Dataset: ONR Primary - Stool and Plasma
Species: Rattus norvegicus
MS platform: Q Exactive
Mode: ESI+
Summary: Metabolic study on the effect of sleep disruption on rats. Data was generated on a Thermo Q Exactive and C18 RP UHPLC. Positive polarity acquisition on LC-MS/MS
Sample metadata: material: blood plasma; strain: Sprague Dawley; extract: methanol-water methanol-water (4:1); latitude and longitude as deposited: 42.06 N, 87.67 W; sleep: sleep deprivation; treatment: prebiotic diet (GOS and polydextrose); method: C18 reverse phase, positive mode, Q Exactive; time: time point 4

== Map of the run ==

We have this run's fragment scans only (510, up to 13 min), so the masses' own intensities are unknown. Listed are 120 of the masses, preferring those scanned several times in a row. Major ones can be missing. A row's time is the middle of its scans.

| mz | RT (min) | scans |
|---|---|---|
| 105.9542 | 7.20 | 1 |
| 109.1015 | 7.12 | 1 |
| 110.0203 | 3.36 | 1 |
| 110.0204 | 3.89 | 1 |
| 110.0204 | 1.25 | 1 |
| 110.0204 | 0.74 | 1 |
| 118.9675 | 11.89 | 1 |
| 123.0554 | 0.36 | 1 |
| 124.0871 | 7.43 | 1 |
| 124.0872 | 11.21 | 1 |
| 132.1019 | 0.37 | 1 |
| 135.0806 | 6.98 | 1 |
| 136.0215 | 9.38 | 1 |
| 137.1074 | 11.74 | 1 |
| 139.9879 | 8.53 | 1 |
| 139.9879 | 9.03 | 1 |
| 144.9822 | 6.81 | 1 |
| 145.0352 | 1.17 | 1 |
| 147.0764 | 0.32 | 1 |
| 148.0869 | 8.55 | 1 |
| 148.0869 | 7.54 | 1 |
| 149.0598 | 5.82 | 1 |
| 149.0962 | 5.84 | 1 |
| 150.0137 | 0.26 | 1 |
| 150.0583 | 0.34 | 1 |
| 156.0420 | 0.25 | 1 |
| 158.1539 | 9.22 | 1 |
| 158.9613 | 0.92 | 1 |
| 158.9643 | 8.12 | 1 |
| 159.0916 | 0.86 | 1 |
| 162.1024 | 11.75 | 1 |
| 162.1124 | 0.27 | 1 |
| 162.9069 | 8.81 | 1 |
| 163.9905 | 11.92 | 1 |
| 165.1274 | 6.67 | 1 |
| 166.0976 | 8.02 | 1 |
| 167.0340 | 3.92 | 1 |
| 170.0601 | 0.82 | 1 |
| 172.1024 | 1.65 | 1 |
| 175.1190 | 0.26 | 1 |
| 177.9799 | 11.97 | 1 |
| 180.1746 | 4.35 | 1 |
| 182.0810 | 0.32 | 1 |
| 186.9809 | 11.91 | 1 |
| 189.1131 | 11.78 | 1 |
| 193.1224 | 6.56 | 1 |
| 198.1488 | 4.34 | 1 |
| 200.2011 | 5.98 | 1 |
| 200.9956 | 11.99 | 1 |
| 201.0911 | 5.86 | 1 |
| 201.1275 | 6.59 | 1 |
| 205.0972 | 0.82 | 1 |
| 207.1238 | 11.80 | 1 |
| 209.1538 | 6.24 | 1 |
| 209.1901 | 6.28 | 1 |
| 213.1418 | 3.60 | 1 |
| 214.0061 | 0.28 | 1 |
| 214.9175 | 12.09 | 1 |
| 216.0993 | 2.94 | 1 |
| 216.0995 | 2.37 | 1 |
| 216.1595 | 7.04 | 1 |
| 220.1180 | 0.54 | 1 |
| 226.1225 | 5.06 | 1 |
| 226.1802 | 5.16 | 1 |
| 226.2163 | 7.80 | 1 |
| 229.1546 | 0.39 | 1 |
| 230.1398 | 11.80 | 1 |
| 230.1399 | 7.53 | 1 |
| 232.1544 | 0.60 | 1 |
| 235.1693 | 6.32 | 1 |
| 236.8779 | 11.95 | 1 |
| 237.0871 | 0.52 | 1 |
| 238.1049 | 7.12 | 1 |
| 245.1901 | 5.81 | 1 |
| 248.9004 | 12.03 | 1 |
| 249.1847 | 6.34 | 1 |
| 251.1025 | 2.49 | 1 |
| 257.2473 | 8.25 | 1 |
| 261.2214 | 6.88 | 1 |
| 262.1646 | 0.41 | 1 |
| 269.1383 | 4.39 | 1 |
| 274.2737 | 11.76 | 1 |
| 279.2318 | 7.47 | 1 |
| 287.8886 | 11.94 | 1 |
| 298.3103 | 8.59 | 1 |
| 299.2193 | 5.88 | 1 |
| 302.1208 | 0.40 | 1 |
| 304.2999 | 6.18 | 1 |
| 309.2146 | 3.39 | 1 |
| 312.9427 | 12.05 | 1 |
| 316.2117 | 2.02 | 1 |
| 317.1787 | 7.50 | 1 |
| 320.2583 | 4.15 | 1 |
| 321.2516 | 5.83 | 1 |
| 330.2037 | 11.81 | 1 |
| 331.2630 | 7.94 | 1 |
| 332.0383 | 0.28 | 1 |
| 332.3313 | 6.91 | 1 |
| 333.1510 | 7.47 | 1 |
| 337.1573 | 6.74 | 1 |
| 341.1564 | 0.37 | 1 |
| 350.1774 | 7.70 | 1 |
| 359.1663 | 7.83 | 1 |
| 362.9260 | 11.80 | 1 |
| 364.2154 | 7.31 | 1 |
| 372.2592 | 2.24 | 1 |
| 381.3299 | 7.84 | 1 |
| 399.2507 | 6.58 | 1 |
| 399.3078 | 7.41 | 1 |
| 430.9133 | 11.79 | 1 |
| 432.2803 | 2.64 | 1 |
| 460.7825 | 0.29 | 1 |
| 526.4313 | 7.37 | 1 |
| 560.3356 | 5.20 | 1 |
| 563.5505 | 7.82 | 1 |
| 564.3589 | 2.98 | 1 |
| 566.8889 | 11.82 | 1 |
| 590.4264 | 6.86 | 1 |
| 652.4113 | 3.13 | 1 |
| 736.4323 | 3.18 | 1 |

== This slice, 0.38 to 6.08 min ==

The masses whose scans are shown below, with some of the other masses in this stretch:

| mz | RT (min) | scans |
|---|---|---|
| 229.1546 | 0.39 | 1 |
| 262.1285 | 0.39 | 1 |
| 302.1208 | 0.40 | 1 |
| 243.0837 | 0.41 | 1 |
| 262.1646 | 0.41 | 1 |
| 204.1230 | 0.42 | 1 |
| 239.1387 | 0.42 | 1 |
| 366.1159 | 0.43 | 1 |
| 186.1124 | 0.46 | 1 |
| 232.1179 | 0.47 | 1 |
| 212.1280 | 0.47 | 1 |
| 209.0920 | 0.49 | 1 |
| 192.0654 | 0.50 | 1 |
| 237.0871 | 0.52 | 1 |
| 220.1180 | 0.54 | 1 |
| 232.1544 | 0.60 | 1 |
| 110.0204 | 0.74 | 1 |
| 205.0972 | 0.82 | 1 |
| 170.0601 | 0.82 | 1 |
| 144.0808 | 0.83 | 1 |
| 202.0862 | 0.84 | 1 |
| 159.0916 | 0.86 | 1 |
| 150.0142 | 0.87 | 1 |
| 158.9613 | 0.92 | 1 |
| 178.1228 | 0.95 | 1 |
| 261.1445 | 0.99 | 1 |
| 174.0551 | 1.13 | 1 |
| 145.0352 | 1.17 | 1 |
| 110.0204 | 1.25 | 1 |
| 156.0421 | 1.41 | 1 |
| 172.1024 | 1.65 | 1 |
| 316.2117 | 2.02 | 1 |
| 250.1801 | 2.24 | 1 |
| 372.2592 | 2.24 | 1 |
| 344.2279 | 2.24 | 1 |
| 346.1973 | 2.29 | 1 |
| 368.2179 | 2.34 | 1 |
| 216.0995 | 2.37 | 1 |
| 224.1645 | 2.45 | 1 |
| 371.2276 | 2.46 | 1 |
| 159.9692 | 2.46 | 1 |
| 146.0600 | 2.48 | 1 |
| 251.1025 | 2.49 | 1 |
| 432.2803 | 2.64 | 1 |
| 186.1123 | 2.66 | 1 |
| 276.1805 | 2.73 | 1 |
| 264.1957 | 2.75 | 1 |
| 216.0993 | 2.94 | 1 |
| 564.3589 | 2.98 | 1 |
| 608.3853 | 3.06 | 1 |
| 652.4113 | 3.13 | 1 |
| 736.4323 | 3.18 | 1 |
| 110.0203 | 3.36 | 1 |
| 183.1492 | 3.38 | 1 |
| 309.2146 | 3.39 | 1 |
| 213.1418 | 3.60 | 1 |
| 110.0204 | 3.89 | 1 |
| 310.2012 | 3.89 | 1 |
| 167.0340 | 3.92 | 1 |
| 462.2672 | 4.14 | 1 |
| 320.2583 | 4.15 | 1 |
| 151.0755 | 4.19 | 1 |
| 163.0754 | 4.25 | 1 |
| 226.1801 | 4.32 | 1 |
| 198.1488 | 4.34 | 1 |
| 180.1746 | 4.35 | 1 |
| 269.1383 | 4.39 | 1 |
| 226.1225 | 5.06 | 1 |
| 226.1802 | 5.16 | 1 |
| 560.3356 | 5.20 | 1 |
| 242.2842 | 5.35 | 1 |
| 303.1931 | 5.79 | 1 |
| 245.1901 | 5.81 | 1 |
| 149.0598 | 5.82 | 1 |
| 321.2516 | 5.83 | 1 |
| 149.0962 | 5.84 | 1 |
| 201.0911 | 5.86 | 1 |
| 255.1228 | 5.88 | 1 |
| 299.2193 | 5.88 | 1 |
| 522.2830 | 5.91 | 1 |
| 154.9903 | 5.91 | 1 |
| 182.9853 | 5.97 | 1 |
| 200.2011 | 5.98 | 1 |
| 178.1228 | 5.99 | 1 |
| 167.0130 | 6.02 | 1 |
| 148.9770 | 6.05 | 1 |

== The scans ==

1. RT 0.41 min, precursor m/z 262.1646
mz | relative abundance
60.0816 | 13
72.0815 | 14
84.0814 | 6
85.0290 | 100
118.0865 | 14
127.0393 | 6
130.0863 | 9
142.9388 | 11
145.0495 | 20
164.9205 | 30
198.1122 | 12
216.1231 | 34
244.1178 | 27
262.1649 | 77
acylcarnitine; CAR 5:0;O; C12H23NO5; [M+H]+. Only the carbons, unsaturation and extra oxygens of the chain are known.
Assigned peaks:
- 60.0816: C3H10N+
- 72.0815: C4H10N+
- 84.0814: C5H10N+
- 85.0290: C4H5O2+
- 118.0865: C5H12NO2+
- 127.0393: C6H7O3+
- 130.0863: C6H12NO2+
- 145.0495: C6H9O4+
- 198.1122: C10H16NO3+
- 216.1231: C10H18NO4+ (loss of C2H6O)
- 262.1649: C12H24NO5+ precursor

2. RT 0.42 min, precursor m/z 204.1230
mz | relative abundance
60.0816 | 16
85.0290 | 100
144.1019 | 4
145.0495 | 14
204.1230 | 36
Level 2: Acetylcarnitine | C9H18NO4 | [M]+ | CC(=O)OC(CC(=O)O)C[N+](C)(C)C Lipid shorthand: CAR 2:0. Class: Lipids and lipid-like molecules / Fatty Acyls.
Assigned peaks:
- 60.0816: C3H10N+ protonated trimethylamine
- 85.0290: C4H5O2+ acylcarnitine marker
- 144.1019: C7H14NO2+ (loss of C2H4O2)
- 145.0495: C6H9O4+ (piece *CC(CC(=O)O)OC(C)=O)
- 204.1230: C9H18NO4+ precursor

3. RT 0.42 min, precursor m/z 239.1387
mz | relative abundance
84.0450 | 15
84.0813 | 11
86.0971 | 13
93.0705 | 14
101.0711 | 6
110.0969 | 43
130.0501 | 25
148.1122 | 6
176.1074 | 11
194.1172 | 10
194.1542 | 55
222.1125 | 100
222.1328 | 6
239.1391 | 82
The ion is C12H19N2O3+. Class: Carboxylic acids and derivatives.
Assigned peaks:
- 84.0450: C4H6NO+
- 84.0813: C5H10N+
- 86.0971: C5H12N+
- 93.0705: C7H9+
- 101.0711: C4H9N2O+
- 110.0969: C7H12N+
- 130.0501: C5H8NO3+
- 148.1122: C10H14N+ (loss of C2H5NO3)
- 176.1074: C11H14NO+ (loss of CH5NO2)
- 194.1172: C11H16NO2+ (loss of CH3NO)
- 222.1125: C12H16NO3+ (loss of NH3)
- 239.1391: C12H19N2O3+ precursor

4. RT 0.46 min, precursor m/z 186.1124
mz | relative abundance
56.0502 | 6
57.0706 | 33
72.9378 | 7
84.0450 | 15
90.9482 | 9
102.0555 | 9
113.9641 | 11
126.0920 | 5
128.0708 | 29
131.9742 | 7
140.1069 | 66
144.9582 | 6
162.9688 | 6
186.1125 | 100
The ion is C9H16NO3+. Class: Carboxylic acids and derivatives.
Assigned peaks:
- 56.0502: C3H6N+
- 57.0706: C4H9+
- 84.0450: C4H6NO+
- 102.0555: C4H8NO2+ (loss of C5H8O)
- 126.0920: C7H12NO+ (loss of C2H4O2)
- 128.0708: C6H10NO2+ (loss of C3H6O)
- 140.1069: C8H14NO+ (loss of CH2O2)
- 186.1125: C9H16NO3+ precursor

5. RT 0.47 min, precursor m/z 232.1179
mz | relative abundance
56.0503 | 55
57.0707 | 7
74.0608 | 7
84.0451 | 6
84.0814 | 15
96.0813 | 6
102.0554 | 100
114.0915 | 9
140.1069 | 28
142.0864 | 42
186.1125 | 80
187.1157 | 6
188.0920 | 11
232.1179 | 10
Ion C10H18NO5+, likely [M+H]+ of C10H17NO5; structure open. Class: Carboxylic acids and derivatives.
Assigned peaks:
- 56.0503: C3H6N+
- 57.0707: C4H9+
- 74.0608: C3H8NO+
- 84.0451: C4H6NO+
- 84.0814: C5H10N+
- 96.0813: C6H10N+
- 102.0554: C4H8NO2+
- 114.0915: C6H12NO+
- 140.1069: C8H14NO+ (loss of C2H4O4)
- 142.0864: C7H12NO2+ (loss of C3H6O3)
- 186.1125: C9H16NO3+ (loss of CH2O2)
- 188.0920: C8H14NO4+ (loss of C2H4O)
- 232.1179: C10H18NO5+ precursor

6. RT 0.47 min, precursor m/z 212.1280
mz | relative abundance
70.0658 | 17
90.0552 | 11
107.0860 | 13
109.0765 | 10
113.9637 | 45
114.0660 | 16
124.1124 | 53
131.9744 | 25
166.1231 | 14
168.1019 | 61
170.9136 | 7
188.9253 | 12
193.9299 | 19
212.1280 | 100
The ion is C11H18NO3+.
Assigned peaks:
- 70.0658: C4H8N+
- 90.0552: C3H8NO2+
- 107.0860: C8H11+
- 124.1124: C8H14N+ (loss of C3H4O3)
- 166.1231: C10H16NO+ (loss of CH2O2)
- 168.1019: C9H14NO2+ (loss of C2H4O)
- 212.1280: C11H18NO3+ precursor

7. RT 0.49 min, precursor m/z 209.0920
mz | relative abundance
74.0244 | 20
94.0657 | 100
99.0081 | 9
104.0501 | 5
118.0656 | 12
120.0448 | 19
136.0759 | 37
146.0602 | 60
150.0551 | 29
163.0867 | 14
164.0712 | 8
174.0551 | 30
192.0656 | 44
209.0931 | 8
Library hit: Kynurenine; C10H12N2O3; [M+H]+; Nc1ccccc1C(=O)CC(N)C(=O)O. Belongs to Organic oxygen compounds / Organooxygen compounds.
Assigned peaks:
- 74.0244: C2H4NO2+
- 94.0657: C6H8N+ (piece *c1ccccc1N)
- 99.0081: C4H3O3+
- 104.0501: C7H6N+
- 118.0656: C8H8N+ (loss of C2H5NO3)
- 120.0448: C7H6NO+ (piece *C(=O)c1ccccc1N)
- 136.0759: C8H10NO+ (piece *CC(=O)c1ccccc1N)
- 146.0602: C9H8NO+ (loss of CH5NO2)
- 150.0551: C8H8NO2+ (loss of C2H5NO)
- 163.0867: C9H11N2O+ (loss of CH2O2)
- 164.0712: C9H10NO2+ (loss of CH3NO)
- 174.0551: C10H8NO2+ (loss of H2O + NH3)
- 192.0656: C10H10NO3+ (loss of NH3)
- 209.0931: C10H13N2O3+ precursor

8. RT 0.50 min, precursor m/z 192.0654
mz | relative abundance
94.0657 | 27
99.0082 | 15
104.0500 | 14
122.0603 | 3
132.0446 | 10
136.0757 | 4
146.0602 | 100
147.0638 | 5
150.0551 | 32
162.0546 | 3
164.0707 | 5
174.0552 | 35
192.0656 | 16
Comes out with scan 7, and the two masses fit one molecule, C10H12N2O3, as [M+H]+ there and [M+H-NH3]+ here. The ion is then C10H10NO3+.
Assigned peaks:
- 94.0657: C6H8N+ (loss of C4H2O3)
- 99.0082: C4H3O3+ (loss of C6H7N)
- 104.0500: C7H6N+ (loss of C3H4O3)
- 132.0446: C8H6NO+ (loss of C2H4O2)
- 146.0602: C9H8NO+ (loss of CH2O2)
- 150.0551: C8H8NO2+ (loss of C2H2O)
- 164.0707: C9H10NO2+ (loss of CO)
- 174.0552: C10H8NO2+ (loss of H2O)
- 192.0656: C10H10NO3+ precursor

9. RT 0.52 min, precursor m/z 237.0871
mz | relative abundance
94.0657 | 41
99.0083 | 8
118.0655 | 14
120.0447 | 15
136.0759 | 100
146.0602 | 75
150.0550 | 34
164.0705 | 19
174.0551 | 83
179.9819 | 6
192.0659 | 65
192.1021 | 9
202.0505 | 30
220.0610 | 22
[M+H]+, C11H12N2O4, NC(CC(=O)c1ccccc1NC=O)C(=O)O, Formylkynurenine [level 2]. Belongs to Organooxygen compounds.
Assigned peaks:
- 94.0657: C6H8N+
- 99.0083: C4H3O3+
- 118.0655: C8H8N+
- 120.0447: C7H6NO+ (piece *c1ccccc1NC=O)
- 136.0759: C8H10NO+
- 146.0602: C9H8NO+ (loss of C2H5NO3)
- 150.0550: C8H8NO2+ (piece *C(=O)c1ccccc1NC=O)
- 164.0705: C9H10NO2+ (piece *CC(=O)c1ccccc1NC=O)
- 174.0551: C10H8NO2+ (loss of CH5NO2)
- 192.0659: C10H10NO3+ (loss of CH3NO)
- 202.0505: C11H8NO3+ (loss of H2O + NH3)
- 220.0610: C11H10NO4+ (loss of NH3)

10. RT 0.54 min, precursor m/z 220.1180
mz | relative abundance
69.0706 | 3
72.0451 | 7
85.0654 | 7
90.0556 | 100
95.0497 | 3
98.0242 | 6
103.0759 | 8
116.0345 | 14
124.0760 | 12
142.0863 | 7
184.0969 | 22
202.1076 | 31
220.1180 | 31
[M+H]+, C9H17NO5, C(CC(=O)O)NC(=O)C(O)C(C)(C)CO, pantothenic acid [level 2]. (Organic oxygen compounds / Organooxygen compounds).
Assigned peaks:
- 69.0706: C5H9+
- 72.0451: C3H6NO+
- 85.0654: C5H9O+
- 90.0556: C3H8NO2+
- 95.0497: C6H7O+
- 98.0242: C4H4NO2+
- 103.0759: C5H11O2+ (piece *C(O)C(C)(C)CO)
- 116.0345: C4H6NO3+ (piece *C(=O)NCCC(=O)O)
- 124.0760: C7H10NO+
- 142.0863: C7H12NO2+ (loss of C2H6O3)
- 184.0969: C9H14NO3+ (loss of 2 H2O)
- 202.1076: C9H16NO4+ (loss of H2O)
- 220.1180: C9H18NO5+ precursor

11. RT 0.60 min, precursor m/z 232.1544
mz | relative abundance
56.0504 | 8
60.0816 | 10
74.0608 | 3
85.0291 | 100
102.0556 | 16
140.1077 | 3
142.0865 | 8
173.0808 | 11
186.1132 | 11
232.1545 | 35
CAR 4:0, C11H21NO4, [M+H]+; acylcarnitine by its class-specific fragments.
Assigned peaks:
- 56.0504: C3H6N+
- 60.0816: C3H10N+
- 85.0291: C4H5O2+
- 102.0556: C4H8NO2+
- 142.0865: C7H12NO2+ (loss of C4H10O2)
- 173.0808: C8H13O4+ (loss of C3H9N)
- 186.1132: C9H16NO3+ (loss of C2H6O)
- 232.1545: C11H22NO4+ precursor

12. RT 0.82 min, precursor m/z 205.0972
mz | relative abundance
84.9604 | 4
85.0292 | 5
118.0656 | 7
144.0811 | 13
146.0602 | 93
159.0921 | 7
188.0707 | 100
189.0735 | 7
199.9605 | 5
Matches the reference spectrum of Tryptophan. Formula C11H12N2O2, ion [M+H]+, structure NC(Cc1c[nH]c2ccccc12)C(=O)O. The isomer O=C(O)CNCc1c[nH]c2ccccc12 fits about as well. Class: Organoheterocyclic compounds / Indoles and derivatives.
Assigned peaks:
- 118.0656: C8H8N+ (loss of C3H5NO2)
- 144.0811: C10H10N+ (loss of CH3NO2)
- 146.0602: C9H8NO+ (loss of C2H5NO)
- 159.0921: C10H11N2+ (loss of CH2O2)
- 188.0707: C11H10NO2+ (loss of NH3)

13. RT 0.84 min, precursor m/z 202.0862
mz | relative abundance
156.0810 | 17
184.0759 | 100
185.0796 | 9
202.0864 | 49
Level 4: C12H11NO2 | [M+H]+.
Assigned peaks:
- 156.0810: C11H10N+ (loss of CH2O2)
- 184.0759: C12H10NO+ (loss of H2O)
- 202.0864: C12H12NO2+ precursor

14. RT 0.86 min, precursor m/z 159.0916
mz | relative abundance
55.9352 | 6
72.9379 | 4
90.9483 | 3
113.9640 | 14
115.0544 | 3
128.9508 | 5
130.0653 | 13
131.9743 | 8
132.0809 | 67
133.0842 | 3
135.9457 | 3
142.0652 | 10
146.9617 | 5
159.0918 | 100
The ion is C10H11N2+.
Assigned peaks:
- 130.0653: C9H8N+ (loss of CH3N)
- 132.0809: C9H10N+ (loss of HCN)
- 142.0652: C10H8N+ (loss of NH3)
- 159.0918: C10H11N2+ precursor

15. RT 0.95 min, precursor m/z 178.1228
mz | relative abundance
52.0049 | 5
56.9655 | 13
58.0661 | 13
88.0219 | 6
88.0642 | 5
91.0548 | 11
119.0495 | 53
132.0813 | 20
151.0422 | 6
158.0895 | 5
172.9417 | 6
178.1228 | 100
The ion is C11H16NO+.
Assigned peaks:
- 58.0661: C3H8N+
- 91.0548: C7H7+ (loss of C4H9NO)
- 119.0495: C8H7O+ (loss of C3H9N)
- 132.0813: C9H10N+ (loss of C2H6O)
- 178.1228: C11H16NO+ precursor
Chance of each structure for C11H16NO [M]+:
- 0.22 trimethyl(phenacyl)azanium, C[N+](C)(C)CC(=O)c1ccccc1
- 0.22 (2-formylphenyl)methyl-trimethylazanium, C[N+](C)(C)Cc1ccccc1C=O
- 0.56 none of these

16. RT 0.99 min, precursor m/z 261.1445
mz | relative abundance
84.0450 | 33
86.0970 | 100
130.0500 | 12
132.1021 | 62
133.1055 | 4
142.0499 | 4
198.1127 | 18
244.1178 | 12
[M+H]+ of gamma-Glutamylleucine (C11H20N2O5); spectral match. CC(C)CC(NC(=O)CCC(N)C(=O)O)C(=O)O Stereochemistry is not determined. Belongs to Organic acids and derivatives / Carboxylic acids and derivatives.
Assigned peaks:
- 84.0450: C4H6NO+
- 86.0970: C5H12N+
- 130.0500: C5H8NO3+
- 132.1021: C6H14NO2+
- 142.0499: C6H8NO3+
- 198.1127: C10H16NO3+ (loss of CH5NO2)
- 244.1178: C11H18NO5+ (loss of NH3)

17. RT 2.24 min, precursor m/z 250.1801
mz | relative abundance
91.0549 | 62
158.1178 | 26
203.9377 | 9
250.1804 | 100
Ion C15H24NO2+, likely [M+H]+ of C15H23NO2; structure open.
Assigned peaks:
- 91.0549: C7H7+
- 158.1178: C8H16NO2+ (loss of C7H8)
- 250.1804: C15H24NO2+ precursor
Chance of each structure for C15H23NO2 [M+H]+:
- 0.22 1-phenylmethoxy-3-piperidin-1-ylpropan-2-ol, OC(COCc1ccccc1)CN1CCCCC1
- 0.06 [1-(2-phenylmethoxyethyl)piperidin-4-yl]methanol, OCC1CCN(CCOCc2ccccc2)CC1
- 0.03 O=C(CCCCCCCO)NCc1ccccc1 (in silico)
- 0.69 none of these

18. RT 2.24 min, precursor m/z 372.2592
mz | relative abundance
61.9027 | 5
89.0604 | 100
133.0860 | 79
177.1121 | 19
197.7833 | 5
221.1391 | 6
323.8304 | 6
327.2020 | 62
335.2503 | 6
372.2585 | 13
Ion C16H38NO8+, likely [M+NH4]+ of C16H34O8; structure open. Class: Organooxygen compounds.
Assigned peaks:
- 89.0604: C4H9O2+
- 133.0860: C6H13O3+
- 177.1121: C8H17O4+
- 327.2020: C14H31O8+ (loss of C2H7N)
- 372.2585: C16H38NO8+ precursor
Chance of each structure for C16H34O8 [M+NH4]+:
- 0.20 CCOCCOCCOCCOCCOCCOCCOCCO
- 0.80 none of these

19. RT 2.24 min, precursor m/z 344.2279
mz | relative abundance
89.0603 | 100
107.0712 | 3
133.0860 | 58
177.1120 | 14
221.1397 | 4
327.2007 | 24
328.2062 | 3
[M+NH4]+ of C14H30O8: heptaethylene glycol, OCCOCCOCCOCCOCCOCCOCCO. Class: Organooxygen compounds.
Assigned peaks:
- 89.0603: C4H9O2+ (piece *CCOCCO)
- 133.0860: C6H13O3+ (piece *CCOCCOCCO)
- 177.1120: C8H17O4+ (piece *CCOCCOCCOCCO)
Chance of each structure for C14H30O8 [M+NH4]+:
- 0.96 heptaethylene glycol, OCCOCCOCCOCCOCCOCCOCCO
- 0.04 none of these

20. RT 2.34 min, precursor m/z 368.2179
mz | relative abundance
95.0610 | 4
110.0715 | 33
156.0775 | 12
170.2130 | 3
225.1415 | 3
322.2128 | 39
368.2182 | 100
Ion C18H30N3O5+, likely [M+H]+ of C18H29N3O5; structure open. Class: Carboxylic acids and derivatives.
Assigned peaks:
- 95.0610: C5H7N2+
- 110.0715: C5H8N3+
- 156.0775: C6H10N3O2+
- 322.2128: C17H28N3O3+ (loss of CH2O2)
- 368.2182: C18H30N3O5+ precursor
Chance of each structure for C18H29N3O5 [M+H]+:
- 0.21 O=C(O)CCCCCCCCCCC(=O)NC(Cc1cnc[nH]1)C(=O)O (in silico)
- 0.79 none of these

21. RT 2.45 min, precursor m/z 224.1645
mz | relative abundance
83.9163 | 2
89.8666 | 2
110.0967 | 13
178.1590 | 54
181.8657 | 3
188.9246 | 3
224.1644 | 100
Ion C13H22NO2+, likely [M+H]+ of C13H21NO2; structure open. Class: Carboxylic acids and derivatives.
Assigned peaks:
- 110.0967: C7H12N+
- 178.1590: C12H20N+ (loss of CH2O2)
- 224.1644: C13H22NO2+ precursor

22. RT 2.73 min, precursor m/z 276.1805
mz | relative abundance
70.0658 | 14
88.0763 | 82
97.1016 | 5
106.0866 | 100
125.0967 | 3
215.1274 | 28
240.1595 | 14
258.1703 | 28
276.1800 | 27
Ion C13H26NO5+, likely [M+H]+ of C13H25NO5; structure open.
Assigned peaks:
- 70.0658: C4H8N+
- 88.0763: C4H10NO+
- 97.1016: C7H13+
- 106.0866: C4H12NO2+
- 215.1274: C11H19O4+ (loss of C2H7NO)
- 240.1595: C13H22NO3+ (loss of 2 H2O)
- 258.1703: C13H24NO4+ (loss of H2O)
- 276.1800: C13H26NO5+ precursor
Chance of each structure for C13H25NO5 [M+H]+:
- 0.19 O=C(O)CCCCCCCC(=O)OCCNCCO (in silico)
- 0.05 O=C(O)CCCCCCCC(=O)N(CCO)CCO (in silico)
- 0.76 none of these

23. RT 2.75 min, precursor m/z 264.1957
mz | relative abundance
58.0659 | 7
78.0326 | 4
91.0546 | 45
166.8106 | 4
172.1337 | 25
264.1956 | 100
Ion C16H26NO2+, likely [M]+ of C16H26NO2; structure open. Class: Benzene and substituted derivatives.
Assigned peaks:
- 58.0659: C3H8N+
- 91.0546: C7H7+
- 172.1337: C9H18NO2+ (loss of C7H8)
- 264.1956: C16H26NO2+ precursor
Chance of each structure for C16H26NO2 [M]+:
- 0.18 C[N+](C)(CCCCCCC(=O)O)Cc1ccccc1 (in silico)
- 0.82 none of these

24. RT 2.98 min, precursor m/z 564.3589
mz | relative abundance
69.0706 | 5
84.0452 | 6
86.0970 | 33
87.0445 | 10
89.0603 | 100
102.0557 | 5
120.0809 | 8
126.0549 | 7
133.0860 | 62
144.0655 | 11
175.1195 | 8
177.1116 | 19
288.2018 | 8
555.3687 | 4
The ion is C24H54NO13+. Class: Organooxygen compounds.
Assigned peaks:
- 69.0706: C5H9+
- 87.0445: C4H7O2+
- 89.0603: C4H9O2+
- 133.0860: C6H13O3+
- 177.1116: C8H17O4+

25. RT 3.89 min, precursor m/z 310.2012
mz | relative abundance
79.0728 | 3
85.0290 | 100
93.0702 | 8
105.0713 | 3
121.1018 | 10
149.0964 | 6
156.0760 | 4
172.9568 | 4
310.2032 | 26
The ion is C17H28NO4+. Class: Fatty Acyls.
Assigned peaks:
- 85.0290: C4H5O2+
- 93.0702: C7H9+
- 121.1018: C9H13+
- 149.0964: C10H13O+
- 310.2032: C17H28NO4+ precursor

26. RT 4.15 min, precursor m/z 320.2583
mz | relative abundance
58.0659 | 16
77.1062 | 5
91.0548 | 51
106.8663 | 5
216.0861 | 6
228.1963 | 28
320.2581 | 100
Ion C20H34NO2+, likely [M]+ of C20H34NO2; structure open. Class: Benzene and substituted derivatives.
Assigned peaks:
- 58.0659: C3H8N+
- 91.0548: C7H7+
- 228.1963: C13H26NO2+ (loss of C7H8)
- 320.2581: C20H34NO2+ precursor
Chance of each structure for C20H34NO2 [M]+:
- 0.17 C[N+](C)(CCCCCCCCCCC(=O)O)Cc1ccccc1 (in silico)
- 0.83 none of these

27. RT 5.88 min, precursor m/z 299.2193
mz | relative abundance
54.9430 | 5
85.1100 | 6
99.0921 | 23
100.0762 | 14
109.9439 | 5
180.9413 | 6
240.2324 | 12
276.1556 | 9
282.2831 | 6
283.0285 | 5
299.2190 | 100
Fragments with one fitting formula: 99.0921 C5H11N2+.

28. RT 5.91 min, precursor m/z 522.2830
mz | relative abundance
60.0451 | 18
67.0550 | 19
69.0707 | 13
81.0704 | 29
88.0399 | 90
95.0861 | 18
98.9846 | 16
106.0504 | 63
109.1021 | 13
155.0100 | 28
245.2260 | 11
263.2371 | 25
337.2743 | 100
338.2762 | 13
Tentatively the lipid LPS 18:2 (C24H44NO9P, [M+H]+).
Assigned peaks:
- 60.0451: C2H6NO+
- 67.0550: C5H7+
- 69.0707: C5H9+
- 81.0704: C6H9+
- 88.0399: C3H6NO2+
- 95.0861: C7H11+
- 98.9846: H4O4P+
- 106.0504: C3H8NO3+
- 109.1021: C8H13+
- 155.0100: C3H8O5P+
- 245.2260: C18H29+
- 263.2371: C18H31O+
- 337.2743: C21H37O3+

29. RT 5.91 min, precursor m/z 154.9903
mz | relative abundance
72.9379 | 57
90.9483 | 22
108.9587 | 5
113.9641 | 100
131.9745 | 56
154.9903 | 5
Likely inorganic or metal-containing ion.

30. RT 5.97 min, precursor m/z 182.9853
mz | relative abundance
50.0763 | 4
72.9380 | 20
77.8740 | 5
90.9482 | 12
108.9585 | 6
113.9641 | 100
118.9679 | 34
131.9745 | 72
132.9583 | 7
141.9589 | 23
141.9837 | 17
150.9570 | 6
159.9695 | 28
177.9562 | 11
Likely inorganic or metal-containing ion.

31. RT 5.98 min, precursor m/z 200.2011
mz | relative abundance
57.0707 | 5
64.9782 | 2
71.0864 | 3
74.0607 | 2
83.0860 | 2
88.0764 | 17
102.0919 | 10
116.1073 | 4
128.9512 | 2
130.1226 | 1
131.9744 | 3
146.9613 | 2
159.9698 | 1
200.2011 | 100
Likely Dodecanamide, CCCCCCCCCCCC(N)=O or a close isomer (C12H25NO, [M+H]+). Class: Fatty Acyls.
Assigned peaks:
- 57.0707: C4H9+
- 71.0864: C5H11+
- 74.0607: C3H8NO+
- 83.0860: C6H11+
- 88.0764: C4H10NO+
- 102.0919: C5H12NO+ (loss of C7H14)
- 116.1073: C6H14NO+ (loss of C6H12)
- 130.1226: C7H16NO+ (loss of C5H10)
- 200.2011: C12H26NO+ precursor

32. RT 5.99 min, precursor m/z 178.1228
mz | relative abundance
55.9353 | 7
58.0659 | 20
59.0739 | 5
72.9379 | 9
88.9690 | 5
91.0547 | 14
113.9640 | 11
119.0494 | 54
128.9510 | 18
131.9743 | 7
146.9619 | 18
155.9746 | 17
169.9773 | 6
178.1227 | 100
The ion is C11H16NO+.

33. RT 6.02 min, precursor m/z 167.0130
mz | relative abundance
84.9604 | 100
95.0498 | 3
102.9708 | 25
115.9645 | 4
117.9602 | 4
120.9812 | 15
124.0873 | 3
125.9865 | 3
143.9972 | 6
Likely inorganic or metal-containing ion.

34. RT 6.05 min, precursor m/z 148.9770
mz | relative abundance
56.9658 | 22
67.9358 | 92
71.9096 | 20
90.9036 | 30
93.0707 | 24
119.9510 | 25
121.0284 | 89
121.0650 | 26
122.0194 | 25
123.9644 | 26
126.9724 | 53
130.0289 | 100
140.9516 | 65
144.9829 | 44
Likely inorganic or metal-containing ion. A better scan would help confirm this.

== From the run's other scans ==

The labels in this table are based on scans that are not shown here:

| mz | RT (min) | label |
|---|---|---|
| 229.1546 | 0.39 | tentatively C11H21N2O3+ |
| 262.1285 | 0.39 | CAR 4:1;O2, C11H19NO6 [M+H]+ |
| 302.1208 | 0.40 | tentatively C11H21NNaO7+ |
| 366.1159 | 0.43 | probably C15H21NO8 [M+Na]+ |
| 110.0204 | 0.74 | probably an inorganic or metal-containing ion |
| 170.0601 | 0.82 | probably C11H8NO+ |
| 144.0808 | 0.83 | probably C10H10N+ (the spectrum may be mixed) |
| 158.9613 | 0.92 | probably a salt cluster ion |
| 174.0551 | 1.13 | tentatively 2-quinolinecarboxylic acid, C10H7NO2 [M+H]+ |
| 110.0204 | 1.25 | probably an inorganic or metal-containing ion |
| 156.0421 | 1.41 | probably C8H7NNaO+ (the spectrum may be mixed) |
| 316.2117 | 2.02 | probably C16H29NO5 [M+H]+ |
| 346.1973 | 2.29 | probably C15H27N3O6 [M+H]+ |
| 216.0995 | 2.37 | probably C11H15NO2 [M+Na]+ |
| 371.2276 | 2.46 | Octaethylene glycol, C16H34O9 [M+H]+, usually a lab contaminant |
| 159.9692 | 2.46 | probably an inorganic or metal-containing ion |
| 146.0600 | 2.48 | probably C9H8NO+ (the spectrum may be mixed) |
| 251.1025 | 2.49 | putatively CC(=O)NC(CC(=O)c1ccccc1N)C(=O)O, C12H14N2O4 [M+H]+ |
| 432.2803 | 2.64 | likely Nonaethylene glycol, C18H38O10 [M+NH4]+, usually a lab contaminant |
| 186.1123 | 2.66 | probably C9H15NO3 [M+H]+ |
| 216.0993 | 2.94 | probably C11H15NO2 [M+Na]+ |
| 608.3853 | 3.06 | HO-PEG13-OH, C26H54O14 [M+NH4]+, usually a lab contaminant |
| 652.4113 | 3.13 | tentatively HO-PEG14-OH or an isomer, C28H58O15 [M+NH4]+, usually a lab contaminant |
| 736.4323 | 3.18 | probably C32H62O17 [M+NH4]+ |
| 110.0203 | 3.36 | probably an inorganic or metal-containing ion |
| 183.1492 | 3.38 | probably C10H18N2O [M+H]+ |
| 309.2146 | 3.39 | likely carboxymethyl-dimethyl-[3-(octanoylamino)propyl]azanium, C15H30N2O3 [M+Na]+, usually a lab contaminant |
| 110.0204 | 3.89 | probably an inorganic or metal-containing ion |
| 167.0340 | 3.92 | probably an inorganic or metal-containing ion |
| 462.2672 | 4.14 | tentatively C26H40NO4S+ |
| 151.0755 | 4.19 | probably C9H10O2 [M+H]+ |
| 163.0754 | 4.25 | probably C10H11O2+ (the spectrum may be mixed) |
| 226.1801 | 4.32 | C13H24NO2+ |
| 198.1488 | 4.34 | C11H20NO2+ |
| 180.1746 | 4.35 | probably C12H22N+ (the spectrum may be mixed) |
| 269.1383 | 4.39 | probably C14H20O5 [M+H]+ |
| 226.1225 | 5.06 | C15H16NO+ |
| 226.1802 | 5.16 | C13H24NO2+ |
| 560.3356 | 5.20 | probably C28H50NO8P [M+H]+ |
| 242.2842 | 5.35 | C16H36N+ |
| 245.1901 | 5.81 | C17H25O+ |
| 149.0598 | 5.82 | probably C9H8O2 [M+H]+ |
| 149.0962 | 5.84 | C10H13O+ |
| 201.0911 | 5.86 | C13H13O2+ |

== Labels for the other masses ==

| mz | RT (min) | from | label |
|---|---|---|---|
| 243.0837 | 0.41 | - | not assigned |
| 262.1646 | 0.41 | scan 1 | CAR 5:0;O, C12H23NO5 [M+H]+ |
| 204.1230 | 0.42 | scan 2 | putatively Acetylcarnitine, C9H18NO4 [M]+ |
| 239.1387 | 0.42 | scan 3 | C12H19N2O3+ |
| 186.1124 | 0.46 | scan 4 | C9H16NO3+ |
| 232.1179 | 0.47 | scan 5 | probably C10H17NO5 [M+H]+ |
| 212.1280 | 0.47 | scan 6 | C11H18NO3+ |
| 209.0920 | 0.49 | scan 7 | putatively Kynurenine, C10H12N2O3 [M+H]+ |
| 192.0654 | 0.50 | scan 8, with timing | probably [M+H-NH3]+ of the molecule that gives 209.0920 (putatively Kynurenine) |
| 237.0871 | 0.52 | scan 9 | putatively Formylkynurenine, C11H12N2O4 [M+H]+ |
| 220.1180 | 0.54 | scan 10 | putatively pantothenic acid, C9H17NO5 [M+H]+ |
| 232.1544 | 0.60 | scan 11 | CAR 4:0, C11H21NO4 [M+H]+ |
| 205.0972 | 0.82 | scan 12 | putatively Tryptophan or an isomer, C11H12N2O2 [M+H]+ |
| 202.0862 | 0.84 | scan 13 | probably C12H11NO2 [M+H]+ |
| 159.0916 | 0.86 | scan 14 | C10H11N2+ |
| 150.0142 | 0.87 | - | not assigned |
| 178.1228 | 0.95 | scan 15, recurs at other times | C11H16NO+ (perhaps background, or a peak's tail) |
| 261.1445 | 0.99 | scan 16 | putatively gamma-Glutamylleucine or an isomer, C11H20N2O5 [M+H]+ |
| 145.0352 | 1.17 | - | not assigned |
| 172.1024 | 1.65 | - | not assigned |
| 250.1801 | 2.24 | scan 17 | probably C15H23NO2 [M+H]+ |
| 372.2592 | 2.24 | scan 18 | probably C16H34O8 [M+NH4]+ |
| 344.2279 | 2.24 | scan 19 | heptaethylene glycol, C14H30O8 [M+NH4]+, usually a lab contaminant |
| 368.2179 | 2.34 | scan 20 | probably C18H29N3O5 [M+H]+ |
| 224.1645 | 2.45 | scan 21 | probably C13H21NO2 [M+H]+ |
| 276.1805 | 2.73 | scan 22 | probably C13H25NO5 [M+H]+ |
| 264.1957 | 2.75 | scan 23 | probably C16H26NO2 [M]+ |
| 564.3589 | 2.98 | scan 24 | C24H54NO13+ |
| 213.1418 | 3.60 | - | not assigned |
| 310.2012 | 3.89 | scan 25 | C17H28NO4+ |
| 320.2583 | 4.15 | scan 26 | probably C20H34NO2 [M]+ |
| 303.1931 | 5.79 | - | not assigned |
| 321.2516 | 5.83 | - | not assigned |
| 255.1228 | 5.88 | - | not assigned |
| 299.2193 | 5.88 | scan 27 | not assigned |
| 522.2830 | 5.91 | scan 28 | tentatively LPS 18:2, C24H44NO9P [M+H]+ |
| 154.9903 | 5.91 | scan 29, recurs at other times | probably an inorganic or metal-containing ion (perhaps background, or a peak's tail) |
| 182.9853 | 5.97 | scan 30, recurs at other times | probably an inorganic or metal-containing ion (perhaps background, or a peak's tail) |
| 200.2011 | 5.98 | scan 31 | likely Dodecanamide or an isomer, C12H25NO [M+H]+, usually a lab contaminant |
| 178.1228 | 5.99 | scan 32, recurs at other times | probably C11H16NO+ (perhaps background, or a peak's tail) |
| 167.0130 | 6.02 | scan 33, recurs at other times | probably an inorganic or metal-containing ion (perhaps background, or a peak's tail) |
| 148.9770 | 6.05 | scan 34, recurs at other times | probably an inorganic or metal-containing ion (perhaps background, or a peak's tail) |

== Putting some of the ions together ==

- At 0.49 min, 2 masses probably come from one molecule, putatively Kynurenine (C10H12N2O3): 209.0920 [M+H]+ and 192.0654 [M+H-NH3]+.